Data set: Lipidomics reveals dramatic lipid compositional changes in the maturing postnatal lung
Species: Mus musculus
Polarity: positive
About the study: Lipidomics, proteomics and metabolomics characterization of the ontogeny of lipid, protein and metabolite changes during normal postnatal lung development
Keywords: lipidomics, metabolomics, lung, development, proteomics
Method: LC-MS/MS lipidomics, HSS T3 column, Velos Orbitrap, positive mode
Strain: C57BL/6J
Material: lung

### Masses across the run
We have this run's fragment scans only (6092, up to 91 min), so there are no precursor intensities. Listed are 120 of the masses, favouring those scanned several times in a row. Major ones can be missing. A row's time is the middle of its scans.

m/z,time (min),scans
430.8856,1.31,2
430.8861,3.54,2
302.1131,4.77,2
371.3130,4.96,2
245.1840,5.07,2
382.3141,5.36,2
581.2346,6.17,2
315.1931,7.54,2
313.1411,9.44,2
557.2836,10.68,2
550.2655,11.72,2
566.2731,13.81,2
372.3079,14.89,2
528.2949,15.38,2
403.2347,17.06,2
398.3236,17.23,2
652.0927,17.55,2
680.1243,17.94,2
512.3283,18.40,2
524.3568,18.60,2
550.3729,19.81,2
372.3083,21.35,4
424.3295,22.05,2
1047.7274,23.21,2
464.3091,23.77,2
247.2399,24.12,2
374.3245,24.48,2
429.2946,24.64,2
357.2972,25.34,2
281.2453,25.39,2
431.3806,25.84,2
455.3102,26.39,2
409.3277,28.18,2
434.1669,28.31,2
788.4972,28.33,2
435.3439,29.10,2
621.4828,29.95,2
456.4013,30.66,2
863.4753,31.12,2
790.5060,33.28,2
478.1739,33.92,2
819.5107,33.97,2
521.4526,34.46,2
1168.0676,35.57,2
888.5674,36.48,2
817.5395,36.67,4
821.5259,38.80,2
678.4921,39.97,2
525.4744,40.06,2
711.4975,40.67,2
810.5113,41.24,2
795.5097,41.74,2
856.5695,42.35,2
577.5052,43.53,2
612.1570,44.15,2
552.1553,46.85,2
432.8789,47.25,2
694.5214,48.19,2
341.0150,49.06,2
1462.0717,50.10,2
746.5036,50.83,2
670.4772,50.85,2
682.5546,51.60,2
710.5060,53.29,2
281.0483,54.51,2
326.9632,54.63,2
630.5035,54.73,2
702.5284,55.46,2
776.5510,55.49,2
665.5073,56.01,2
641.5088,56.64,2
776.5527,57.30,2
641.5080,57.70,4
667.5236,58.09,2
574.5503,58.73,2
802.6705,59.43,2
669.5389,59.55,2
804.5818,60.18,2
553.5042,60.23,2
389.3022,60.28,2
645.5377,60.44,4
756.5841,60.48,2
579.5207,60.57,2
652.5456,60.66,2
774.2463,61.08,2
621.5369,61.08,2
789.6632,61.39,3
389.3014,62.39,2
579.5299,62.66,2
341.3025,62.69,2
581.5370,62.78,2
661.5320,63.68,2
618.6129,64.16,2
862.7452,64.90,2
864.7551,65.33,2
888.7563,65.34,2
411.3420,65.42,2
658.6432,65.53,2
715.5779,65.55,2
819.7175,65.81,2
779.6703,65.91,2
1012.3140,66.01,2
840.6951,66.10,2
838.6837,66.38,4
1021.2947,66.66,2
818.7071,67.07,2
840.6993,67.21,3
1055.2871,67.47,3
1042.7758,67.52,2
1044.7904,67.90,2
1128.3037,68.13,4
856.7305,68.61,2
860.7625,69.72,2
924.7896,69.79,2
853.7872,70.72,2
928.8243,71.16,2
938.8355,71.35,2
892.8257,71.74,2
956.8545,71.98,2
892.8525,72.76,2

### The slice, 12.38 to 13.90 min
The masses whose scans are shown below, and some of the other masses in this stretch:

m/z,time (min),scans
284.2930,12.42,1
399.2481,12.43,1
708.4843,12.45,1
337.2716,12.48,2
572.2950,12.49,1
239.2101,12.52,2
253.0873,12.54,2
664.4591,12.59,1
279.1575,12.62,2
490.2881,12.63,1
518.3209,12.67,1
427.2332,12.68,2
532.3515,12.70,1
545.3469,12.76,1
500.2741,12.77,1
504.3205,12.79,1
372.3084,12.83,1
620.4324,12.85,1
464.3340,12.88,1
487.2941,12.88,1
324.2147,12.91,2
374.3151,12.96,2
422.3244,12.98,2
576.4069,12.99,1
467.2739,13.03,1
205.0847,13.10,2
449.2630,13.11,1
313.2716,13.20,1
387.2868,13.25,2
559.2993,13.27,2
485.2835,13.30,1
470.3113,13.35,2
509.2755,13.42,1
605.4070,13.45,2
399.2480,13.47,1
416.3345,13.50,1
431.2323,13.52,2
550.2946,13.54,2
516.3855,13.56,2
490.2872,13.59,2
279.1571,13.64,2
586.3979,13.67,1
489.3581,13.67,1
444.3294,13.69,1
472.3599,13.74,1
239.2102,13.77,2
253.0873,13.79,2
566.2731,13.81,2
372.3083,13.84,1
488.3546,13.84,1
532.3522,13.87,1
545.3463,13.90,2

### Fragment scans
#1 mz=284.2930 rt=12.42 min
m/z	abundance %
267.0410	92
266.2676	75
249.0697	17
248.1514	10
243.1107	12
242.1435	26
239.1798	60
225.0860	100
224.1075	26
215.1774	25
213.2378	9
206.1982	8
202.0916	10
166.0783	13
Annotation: Ion formula probably C18H38NO+. Some main peaks are unassigned, so the spectrum may be mixed.

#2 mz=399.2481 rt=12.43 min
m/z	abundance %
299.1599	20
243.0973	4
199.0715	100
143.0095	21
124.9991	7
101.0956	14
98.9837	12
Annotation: Level 2: Tri(butoxyethyl)phosphate | C18H39O7P | [M+H]+ | CCCCOCCOP(=O)(OCCOCCCC)OCCOCCCC. Compound class: Organic acids and derivatives / Organic phosphoric acids and derivatives.
Assigned peaks:
m/z 299.1599 C12H28O6P+ from *OP(=O)(OCCOCCCC)OCCOCCCC
m/z 243.0973 C8H20O6P+
m/z 199.0715 C6H16O5P+
m/z 143.0095 C2H8O5P+
m/z 124.9991 C2H6O4P+

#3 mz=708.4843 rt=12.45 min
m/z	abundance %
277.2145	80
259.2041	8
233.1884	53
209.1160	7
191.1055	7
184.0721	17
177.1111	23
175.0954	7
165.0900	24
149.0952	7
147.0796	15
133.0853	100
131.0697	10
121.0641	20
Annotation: C36H70NO12+; most likely C36H66O12 as [M+NH4]+. No structure assigned. Estimated probability 0.90.
Possible structures for C36H66O12 [M+NH4]+ (probability):
0.44 Octoxynol-11, CC(C)(C)CC(C)(C)c1ccc(OCCOCCOCCOCCOCCOCCOCCOCCOCCOCCOCCO)cc1
0.20 CCCCCCCCc1ccc(OCCOCCOCCOCCOCCOCCOCCOCCOCCOCCOCCO)cc1
0.36 none of these
Assigned peaks:
m/z 277.2145 C18H29O2+
m/z 259.2041 C18H27O+
m/z 233.1884 C16H25O+
m/z 209.1160 C12H17O3+
m/z 191.1055 C12H15O2+
m/z 177.1111 C8H17O4+
m/z 175.0954 C8H15O4+
m/z 165.0900 C10H13O2+
m/z 149.0952 C10H13O+
m/z 147.0796 C10H11O+
m/z 133.0853 C6H13O3+
m/z 131.0697 C6H11O3+
m/z 121.0641 C8H9O+

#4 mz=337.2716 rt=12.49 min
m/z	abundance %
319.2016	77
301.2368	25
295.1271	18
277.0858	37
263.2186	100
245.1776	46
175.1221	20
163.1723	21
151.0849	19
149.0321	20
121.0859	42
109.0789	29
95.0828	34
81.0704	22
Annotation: The ion is C21H37O3+. This scan alone may not settle the call. Some main peaks are unassigned, so the spectrum may be mixed.

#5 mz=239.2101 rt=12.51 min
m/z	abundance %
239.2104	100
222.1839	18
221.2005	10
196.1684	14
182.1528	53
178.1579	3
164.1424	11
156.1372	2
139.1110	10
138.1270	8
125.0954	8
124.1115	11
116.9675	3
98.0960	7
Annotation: C14H27N2O+; most likely C14H26N2O as [M+H]+. No structure assigned. Estimated probability 0.72.
Assigned peaks:
m/z 239.2104 C14H27N2O+ precursor
m/z 222.1839 C14H24NO+ (loss of NH3)
m/z 221.2005 C14H25N2+ (loss of H2O)
m/z 196.1684 C12H22NO+ (loss of C2H5N)
m/z 182.1528 C11H20NO+ (loss of C3H7N)
m/z 178.1579 C12H20N+ (loss of C2H7NO)
m/z 164.1424 C11H18N+ (loss of C3H9NO)
m/z 156.1372 C9H18NO+ (loss of C5H9N)
m/z 139.1110 C9H15O+
m/z 138.1270 C9H16N+
m/z 125.0954 C8H13O+
m/z 124.1115 C8H14N+
m/z 98.0960 C6H12N+

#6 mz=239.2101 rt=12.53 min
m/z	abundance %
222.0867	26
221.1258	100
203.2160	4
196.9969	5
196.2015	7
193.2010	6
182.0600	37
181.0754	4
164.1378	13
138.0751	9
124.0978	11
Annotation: The ion is C14H27N2O+. This scan alone may not settle the call. Some main peaks are unassigned, so the spectrum may be mixed.

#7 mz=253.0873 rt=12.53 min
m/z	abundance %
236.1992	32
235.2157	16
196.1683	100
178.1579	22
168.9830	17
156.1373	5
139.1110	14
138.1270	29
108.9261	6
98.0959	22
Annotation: By mass alone: 139.1110 C9H15O+. No formula scored well. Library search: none.

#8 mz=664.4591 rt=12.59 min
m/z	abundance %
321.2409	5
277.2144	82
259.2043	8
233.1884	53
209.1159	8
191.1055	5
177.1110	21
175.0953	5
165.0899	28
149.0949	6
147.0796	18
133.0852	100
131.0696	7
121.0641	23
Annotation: C34H66NO11+; most likely C34H62O11 as [M+NH4]+. No structure assigned. Estimated probability 0.97. Likely class: Benzene and substituted derivatives.
Possible structures for C34H62O11 [M+NH4]+ (probability):
0.47 Oxtoxynol-10, CC(C)(C)CC(C)(C)c1ccc(OCCOCCOCCOCCOCCOCCOCCOCCOCCOCCO)cc1
0.09 CCCCCCCCc1ccc(OCCOCCOCCOCCOCCOCCOCCOCCOCCOCCO)cc1
0.03 CCCCCC(C)(C)c1ccc(OCCOCCOCCOCCOCCOCCOCCOCCOCCOCCO)cc1
0.41 none of these
Assigned peaks:
m/z 321.2409 C20H33O3+
m/z 277.2144 C18H29O2+
m/z 259.2043 C18H27O+
m/z 233.1884 C16H25O+
m/z 209.1159 C12H17O3+
m/z 191.1055 C12H15O2+
m/z 177.1110 C8H17O4+
m/z 175.0953 C8H15O4+
m/z 165.0899 C10H13O2+
m/z 149.0949 C10H13O+
m/z 147.0796 C10H11O+
m/z 133.0852 C6H13O3+
m/z 131.0696 C6H11O3+
m/z 121.0641 C8H9O+

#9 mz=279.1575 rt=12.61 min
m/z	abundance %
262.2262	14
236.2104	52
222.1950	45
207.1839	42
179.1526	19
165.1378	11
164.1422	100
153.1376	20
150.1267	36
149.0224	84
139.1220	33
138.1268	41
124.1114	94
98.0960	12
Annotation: Ion formula probably C16H23O4+.

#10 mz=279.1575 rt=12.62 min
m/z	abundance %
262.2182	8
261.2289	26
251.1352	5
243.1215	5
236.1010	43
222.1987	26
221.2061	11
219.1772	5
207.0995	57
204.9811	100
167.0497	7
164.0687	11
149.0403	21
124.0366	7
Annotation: Ion formula probably C16H23O4+. This scan alone may not settle the call. Some main peaks are unassigned, so the spectrum may be mixed.

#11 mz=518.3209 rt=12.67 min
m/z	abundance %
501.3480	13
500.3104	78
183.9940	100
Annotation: Losses from the precursor: H2O to 500.3104. Ranked ion formulas (unconfirmed): C26H49NO7P+ 0.70. If right, neutral C26H48NO7P, [M+H]+. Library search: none.

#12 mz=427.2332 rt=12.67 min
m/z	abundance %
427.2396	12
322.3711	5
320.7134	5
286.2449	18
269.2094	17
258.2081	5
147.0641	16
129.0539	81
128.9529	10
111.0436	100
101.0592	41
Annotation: Ranked ion formulas (unconfirmed): C19H41O6P2+ 0.57. If right, neutral C19H40O6P2, [M+H]+. If C19H41O6P2+: assigned ions: 269.2094 C16H29O3+, 129.0539 C6H9O3+, 111.0436 C6H7O2+, 101.0592 C5H9O2+. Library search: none.

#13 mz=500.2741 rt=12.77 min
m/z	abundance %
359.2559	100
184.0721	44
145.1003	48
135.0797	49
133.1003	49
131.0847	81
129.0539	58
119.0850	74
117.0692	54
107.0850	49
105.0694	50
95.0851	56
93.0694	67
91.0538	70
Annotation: The ion is C25H43NO7P+. Estimated probability 1.00. Likely class: Glycerophospholipids.
Assigned peaks:
m/z 359.2559 C23H35O3+
m/z 184.0721 C5H15NO4P+
m/z 145.1003 C11H13+
m/z 135.0797 C9H11O+
m/z 133.1003 C10H13+
m/z 131.0847 C10H11+
m/z 129.0539 C6H9O3+
m/z 119.0850 C9H11+
m/z 117.0692 C9H9+
m/z 107.0850 C8H11+
m/z 105.0694 C8H9+
m/z 95.0851 C7H11+
m/z 93.0694 C7H9+
m/z 91.0538 C7H7+

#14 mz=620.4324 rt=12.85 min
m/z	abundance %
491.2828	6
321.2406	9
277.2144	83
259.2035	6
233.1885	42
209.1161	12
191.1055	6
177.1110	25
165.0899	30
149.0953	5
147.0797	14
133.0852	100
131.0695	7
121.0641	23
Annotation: C32H62NO10+; most likely C32H58O10 as [M+NH4]+. No structure assigned. Estimated probability 1.00.
Possible structures for C32H58O10 [M+NH4]+ (probability):
0.44 Igepal CA, CC(C)(C)CC(C)(C)c1ccc(OCCOCCOCCOCCOCCOCCOCCOCCOCCO)cc1
0.14 CCCCCCCCc1ccc(OCCOCCOCCOCCOCCOCCOCCOCCOCCO)cc1
0.42 none of these
Assigned peaks:
m/z 491.2828 C24H43O10+
m/z 321.2406 C20H33O3+
m/z 277.2144 C18H29O2+
m/z 259.2035 C18H27O+
m/z 233.1885 C16H25O+
m/z 209.1161 C12H17O3+
m/z 191.1055 C12H15O2+
m/z 177.1110 C8H17O4+
m/z 165.0899 C10H13O2+
m/z 149.0953 C10H13O+
m/z 147.0797 C10H11O+
m/z 133.0852 C6H13O3+
m/z 131.0695 C6H11O3+
m/z 121.0641 C8H9O+

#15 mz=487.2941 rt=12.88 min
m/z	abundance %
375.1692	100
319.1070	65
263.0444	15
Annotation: C29H44O4P+; most likely C29H43O4P as [M+H]+. No structure assigned. Estimated probability 0.93.
Possible structures for C29H43O4P [M+H]+ (probability):
0.33 CC(C)(C)c1cc2c(c(C(C)(C)C)c1)OP(=O)(O)Oc1c(cc(C(C)(C)C)cc1C(C)(C)C)C2
0.04 CC(C)(C)c1ccc2c(C(C)(C)C)c1Cc1c(C(C)(C)C)ccc(c1C(C)(C)C)OP(=O)(O)O2
0.04 COP1(=O)Oc2c(cc(C(C)(C)C)cc2C(C)(C)C)-c2cc(C(C)(C)C)cc(C(C)(C)C)c2O1
0.04 CC(C)(C)c1cc2c(c(C(C)(C)C)c1)Cc1c(cc(C(C)(C)C)cc1C(C)(C)C)OP(=O)(O)O2
0.55 none of these
Assigned peaks:
m/z 375.1692 C21H28O4P+
m/z 319.1070 C17H20O4P+
m/z 263.0444 C13H12O4P+

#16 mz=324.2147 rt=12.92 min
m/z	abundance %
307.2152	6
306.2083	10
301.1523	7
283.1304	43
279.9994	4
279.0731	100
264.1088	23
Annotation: Ion formula probably C18H30NO4+. Some main peaks are unassigned, so the spectrum may be mixed.

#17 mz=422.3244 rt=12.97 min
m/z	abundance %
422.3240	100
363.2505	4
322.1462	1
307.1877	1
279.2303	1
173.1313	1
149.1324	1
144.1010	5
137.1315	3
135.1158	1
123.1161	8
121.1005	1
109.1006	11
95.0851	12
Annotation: The ion is C25H44NO4+. Estimated probability 0.99. Likely class: Fatty Acyls.
Assigned peaks:
m/z 422.3240 C25H44NO4+ precursor
m/z 363.2505 C22H35O4+ (loss of C3H9N)
m/z 307.1877 C18H27O4+
m/z 279.2303 C18H31O2+
m/z 173.1313 C13H17+
m/z 149.1324 C11H17+
m/z 144.1010 C7H14NO2+
m/z 137.1315 C10H17+
m/z 135.1158 C10H15+
m/z 123.1161 C9H15+
m/z 121.1005 C9H13+
m/z 109.1006 C8H13+
m/z 95.0851 C7H11+

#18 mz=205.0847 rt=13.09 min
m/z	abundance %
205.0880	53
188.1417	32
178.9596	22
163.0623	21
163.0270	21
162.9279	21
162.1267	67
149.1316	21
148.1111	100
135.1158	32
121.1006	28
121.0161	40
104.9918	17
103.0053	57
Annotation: Ion formula probably C12H13O3+. The call may need more than this one scan.

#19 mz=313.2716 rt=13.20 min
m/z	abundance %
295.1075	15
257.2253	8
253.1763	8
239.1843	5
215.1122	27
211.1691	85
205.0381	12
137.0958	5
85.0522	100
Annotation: Ion formula probably C19H37O3+. Some main peaks are unassigned, so the spectrum may be mixed.

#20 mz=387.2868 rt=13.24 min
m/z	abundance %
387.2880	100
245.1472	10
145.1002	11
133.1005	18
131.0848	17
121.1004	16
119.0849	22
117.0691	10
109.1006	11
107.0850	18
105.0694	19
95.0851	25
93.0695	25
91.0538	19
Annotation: The ion is C25H39O3+. Estimated probability 0.99.
Assigned peaks:
m/z 387.2880 C25H39O3+ precursor
m/z 145.1002 C11H13+
m/z 133.1005 C10H13+
m/z 131.0848 C10H11+
m/z 121.1004 C9H13+
m/z 119.0849 C9H11+
m/z 117.0691 C9H9+
m/z 109.1006 C8H13+
m/z 107.0850 C8H11+
m/z 105.0694 C8H9+
m/z 95.0851 C7H11+
m/z 93.0695 C7H9+
m/z 91.0538 C7H7+

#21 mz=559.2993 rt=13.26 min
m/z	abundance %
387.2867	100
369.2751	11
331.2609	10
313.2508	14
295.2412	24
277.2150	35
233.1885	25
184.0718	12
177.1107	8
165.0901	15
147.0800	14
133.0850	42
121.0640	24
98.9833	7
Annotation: A weak lead: LPG 22:5, C28H47O9P, [M+H]+. Estimated probability 0.54.
Assigned peaks:
m/z 387.2867 C25H39O3+
m/z 331.2609 C22H35O2+
m/z 313.2508 C22H33O+
m/z 295.2412 C22H31+
m/z 277.2150 C18H29O2+
m/z 233.1885 C16H25O+
m/z 177.1107 C8H17O4+
m/z 165.0901 C10H13O2+
m/z 147.0800 C10H11O+
m/z 133.0850 C6H13O3+
m/z 121.0640 C8H9O+
m/z 98.9833 H4O4P+

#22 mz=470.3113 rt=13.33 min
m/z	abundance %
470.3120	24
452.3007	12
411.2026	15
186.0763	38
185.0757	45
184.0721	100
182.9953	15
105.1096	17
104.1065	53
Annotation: Losses from the precursor: H2O to 452.3007. By mass alone: 104.1065 C5H14NO+. Often a marker: 104.1065 (choline); isomers are possible. No formula scored well. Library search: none.

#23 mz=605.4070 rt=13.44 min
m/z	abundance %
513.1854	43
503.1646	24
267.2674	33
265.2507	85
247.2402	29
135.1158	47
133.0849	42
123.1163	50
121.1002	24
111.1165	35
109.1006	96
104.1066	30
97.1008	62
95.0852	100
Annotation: By mass alone: 135.1158 C10H15+, 123.1163 C9H15+, 121.1002 C9H13+, 111.1165 C8H15+, 109.1006 C8H13+, 104.1066 C5H14NO+, 97.1008 C7H13+, 95.0852 C7H11+. Often a marker: 104.1066 (choline); isomers are possible. No formula scored well. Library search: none.

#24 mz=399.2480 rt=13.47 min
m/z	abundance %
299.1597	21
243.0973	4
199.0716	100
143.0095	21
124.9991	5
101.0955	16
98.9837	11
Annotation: Tri(butoxyethyl)phosphate, C18H39O7P, [M+H]+, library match (level 2). SMILES CCCCOCCOP(=O)(OCCOCCCC)OCCOCCCC. Compound class: Organic acids and derivatives > Organic phosphoric acids and derivatives.
Assigned peaks:
m/z 299.1597 C12H28O6P+ from *OP(=O)(OCCOCCCC)OCCOCCCC
m/z 243.0973 C8H20O6P+
m/z 199.0716 C6H16O5P+
m/z 143.0095 C2H8O5P+
m/z 124.9991 C2H6O4P+
m/z 101.0955 C6H13O+ from *CCOCCCC
m/z 98.9837 H4O4P+

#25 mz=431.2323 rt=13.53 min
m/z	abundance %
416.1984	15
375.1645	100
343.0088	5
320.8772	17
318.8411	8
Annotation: No formula scored well. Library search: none.

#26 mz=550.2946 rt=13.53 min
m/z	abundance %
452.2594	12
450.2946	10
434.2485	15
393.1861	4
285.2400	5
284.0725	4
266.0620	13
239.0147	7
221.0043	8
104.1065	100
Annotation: By mass alone: 104.1065 C5H14NO+. Often a marker: 104.1065 (choline); isomers are possible. Ranked ion formulas (unconfirmed): C27H45NNaO9+ 0.25. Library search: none.

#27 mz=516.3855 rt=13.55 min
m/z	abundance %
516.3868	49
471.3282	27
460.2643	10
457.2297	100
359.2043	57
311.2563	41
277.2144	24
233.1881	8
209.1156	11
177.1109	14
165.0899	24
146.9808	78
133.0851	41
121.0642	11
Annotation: Losses from the precursor: C2H7N to 471.3282. By mass alone: 133.0851 C6H13O3+, 121.0642 C8H9O+. Often a marker: 133.0851 (polyethylene glycol unit); isomers are possible. No formula scored well. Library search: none.

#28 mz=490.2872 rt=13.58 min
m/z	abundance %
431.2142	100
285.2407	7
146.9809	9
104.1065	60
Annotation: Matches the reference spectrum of LPC 14:0: C22H46NO7P, ion [M+Na]+.
Assigned peaks:
m/z 431.2142 C19H37NaO7P+ (loss of C3H9N)
m/z 285.2407 C17H33O3+
m/z 146.9809 C2H5NaO4P+
m/z 104.1065 C5H14NO+

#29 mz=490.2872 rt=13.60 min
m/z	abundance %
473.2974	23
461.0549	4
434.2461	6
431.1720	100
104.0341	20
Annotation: The ion is C22H46NNaO7P+. This scan alone may not settle the call. Some main peaks are unassigned, so the spectrum may be mixed.

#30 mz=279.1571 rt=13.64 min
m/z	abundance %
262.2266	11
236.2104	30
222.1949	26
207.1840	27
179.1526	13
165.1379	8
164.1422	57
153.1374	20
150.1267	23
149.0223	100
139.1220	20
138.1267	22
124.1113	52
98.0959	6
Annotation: Ion formula probably C16H23O4+.

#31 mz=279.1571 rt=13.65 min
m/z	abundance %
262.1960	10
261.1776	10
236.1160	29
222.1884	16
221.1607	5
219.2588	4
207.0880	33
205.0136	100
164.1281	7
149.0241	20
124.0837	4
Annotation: Ion formula probably C16H23O4+. This scan alone may not settle the call. Some main peaks are unassigned, so the spectrum may be mixed.

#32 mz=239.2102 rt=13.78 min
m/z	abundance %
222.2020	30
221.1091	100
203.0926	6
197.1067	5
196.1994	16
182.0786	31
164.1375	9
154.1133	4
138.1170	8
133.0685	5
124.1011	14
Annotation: The ion is C14H27N2O+. This scan alone may not settle the call. Some main peaks are unassigned, so the spectrum may be mixed.

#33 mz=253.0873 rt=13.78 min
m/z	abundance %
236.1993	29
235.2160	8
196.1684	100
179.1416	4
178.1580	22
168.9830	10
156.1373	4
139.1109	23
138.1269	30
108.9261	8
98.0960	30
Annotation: By mass alone: 139.1109 C9H15O+. No formula scored well. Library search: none.

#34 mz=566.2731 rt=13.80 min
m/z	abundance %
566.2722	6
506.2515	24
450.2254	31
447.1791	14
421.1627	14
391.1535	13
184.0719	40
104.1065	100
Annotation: By mass alone: 104.1065 C5H14NO+. Often a marker: 104.1065 (choline); isomers are possible. Ranked ion formulas (unconfirmed): C27H45NNaO8S+ 0.11. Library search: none.

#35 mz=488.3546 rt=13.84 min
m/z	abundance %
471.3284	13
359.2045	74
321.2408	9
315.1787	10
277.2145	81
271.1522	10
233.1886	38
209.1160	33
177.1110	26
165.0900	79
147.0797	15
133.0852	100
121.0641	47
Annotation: [M+NH4]+ of C26H46O7, probably CC(C)(C)CC(C)(C)c1ccc(OCCOCCOCCOCCOCCOCCO)cc1. Estimated probability 0.73.
Possible structures for C26H46O7 [M+NH4]+ (probability):
0.73 CC(C)(C)CC(C)(C)c1ccc(OCCOCCOCCOCCOCCOCCO)cc1
0.27 none of these
Assigned peaks:
m/z 471.3284 C26H47O7+ (loss of NH3)
m/z 359.2045 C18H31O7+ from *c1ccc(OCCOCCOCCOCCOCCOCCO)cc1
m/z 315.1787 C16H27O6+
m/z 271.1522 C14H23O5+
m/z 233.1886 C16H25O+ from *CCOc1ccc(C(C)(C)CC(C)(C)C)cc1
m/z 209.1160 C12H17O3+
m/z 165.0900 C10H13O2+
m/z 147.0797 C10H11O+
m/z 121.0641 C8H9O+

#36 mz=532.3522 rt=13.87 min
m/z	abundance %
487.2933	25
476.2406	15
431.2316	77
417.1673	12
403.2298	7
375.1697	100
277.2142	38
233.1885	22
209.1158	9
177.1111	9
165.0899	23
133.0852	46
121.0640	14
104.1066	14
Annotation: By mass alone: 133.0852 C6H13O3+, 121.0640 C8H9O+, 104.1066 C5H14NO+. Often a marker: 133.0852 (polyethylene glycol unit); isomers are possible. No formula scored well. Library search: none.

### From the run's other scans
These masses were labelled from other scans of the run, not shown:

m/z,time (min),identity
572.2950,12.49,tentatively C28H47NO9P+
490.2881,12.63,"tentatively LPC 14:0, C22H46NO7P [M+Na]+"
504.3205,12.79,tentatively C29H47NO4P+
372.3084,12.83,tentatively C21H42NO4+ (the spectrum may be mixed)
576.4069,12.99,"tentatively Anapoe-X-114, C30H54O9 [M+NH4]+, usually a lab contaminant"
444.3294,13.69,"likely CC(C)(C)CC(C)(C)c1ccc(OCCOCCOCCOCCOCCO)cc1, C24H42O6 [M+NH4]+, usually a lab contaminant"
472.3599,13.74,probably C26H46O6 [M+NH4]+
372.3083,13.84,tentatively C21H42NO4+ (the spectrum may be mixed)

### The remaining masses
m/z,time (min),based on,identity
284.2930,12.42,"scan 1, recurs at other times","tentatively C18H38NO+ (the spectrum may be mixed) (perhaps background, or a peak's tail)"
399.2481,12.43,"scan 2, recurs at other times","putatively Tri(butoxyethyl)phosphate, C18H39O7P [M+H]+, usually a lab contaminant (perhaps background, or a peak's tail)"
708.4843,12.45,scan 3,probably C36H66O12 [M+NH4]+
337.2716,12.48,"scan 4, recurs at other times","probably C21H37O3+ (the spectrum may be mixed) (perhaps background, or a peak's tail)"
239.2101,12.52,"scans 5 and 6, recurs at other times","probably C14H26N2O [M+H]+ (perhaps background, or a peak's tail)"
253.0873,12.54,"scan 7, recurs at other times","unassigned (perhaps background, or a peak's tail)"
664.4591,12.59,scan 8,probably C34H62O11 [M+NH4]+
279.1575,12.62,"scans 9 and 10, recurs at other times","tentatively C16H23O4+ (perhaps background, or a peak's tail)"
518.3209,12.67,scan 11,unassigned
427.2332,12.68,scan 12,unassigned
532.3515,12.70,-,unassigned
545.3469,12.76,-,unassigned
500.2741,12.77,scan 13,C25H43NO7P+
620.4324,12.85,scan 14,probably C32H58O10 [M+NH4]+
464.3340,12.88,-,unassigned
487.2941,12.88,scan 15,probably C29H43O4P [M+H]+
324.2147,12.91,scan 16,tentatively C18H30NO4+ (the spectrum may be mixed)
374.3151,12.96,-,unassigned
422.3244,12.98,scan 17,C25H44NO4+
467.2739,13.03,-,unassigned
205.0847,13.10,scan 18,tentatively C12H13O3+
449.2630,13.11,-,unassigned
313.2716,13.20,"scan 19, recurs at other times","tentatively C19H37O3+ (the spectrum may be mixed) (perhaps background, or a peak's tail)"
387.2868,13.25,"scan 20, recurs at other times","C25H39O3+ (perhaps background, or a peak's tail)"
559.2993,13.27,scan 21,"tentatively LPG 22:5, C28H47O9P [M+H]+"
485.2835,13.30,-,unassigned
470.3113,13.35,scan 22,unassigned
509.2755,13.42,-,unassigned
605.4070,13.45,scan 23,unassigned
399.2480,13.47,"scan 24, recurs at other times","putatively Tri(butoxyethyl)phosphate, C18H39O7P [M+H]+, usually a lab contaminant (perhaps background, or a peak's tail)"
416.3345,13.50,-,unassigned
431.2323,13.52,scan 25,unassigned
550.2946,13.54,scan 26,unassigned
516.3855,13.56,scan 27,unassigned
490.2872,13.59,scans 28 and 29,"putatively LPC 14:0, C22H46NO7P [M+Na]+"
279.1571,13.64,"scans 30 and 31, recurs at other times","tentatively C16H23O4+ (perhaps background, or a peak's tail)"
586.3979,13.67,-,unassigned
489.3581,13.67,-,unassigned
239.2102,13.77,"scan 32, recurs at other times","probably C14H27N2O+ (the spectrum may be mixed) (perhaps background, or a peak's tail)"
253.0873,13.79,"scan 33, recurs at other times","unassigned (perhaps background, or a peak's tail)"
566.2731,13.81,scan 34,unassigned
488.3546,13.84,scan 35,"likely CC(C)(C)CC(C)(C)c1ccc(OCCOCCOCCOCCOCCOCCO)cc1, C26H46O7 [M+NH4]+, usually a lab contaminant"
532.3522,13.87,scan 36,unassigned
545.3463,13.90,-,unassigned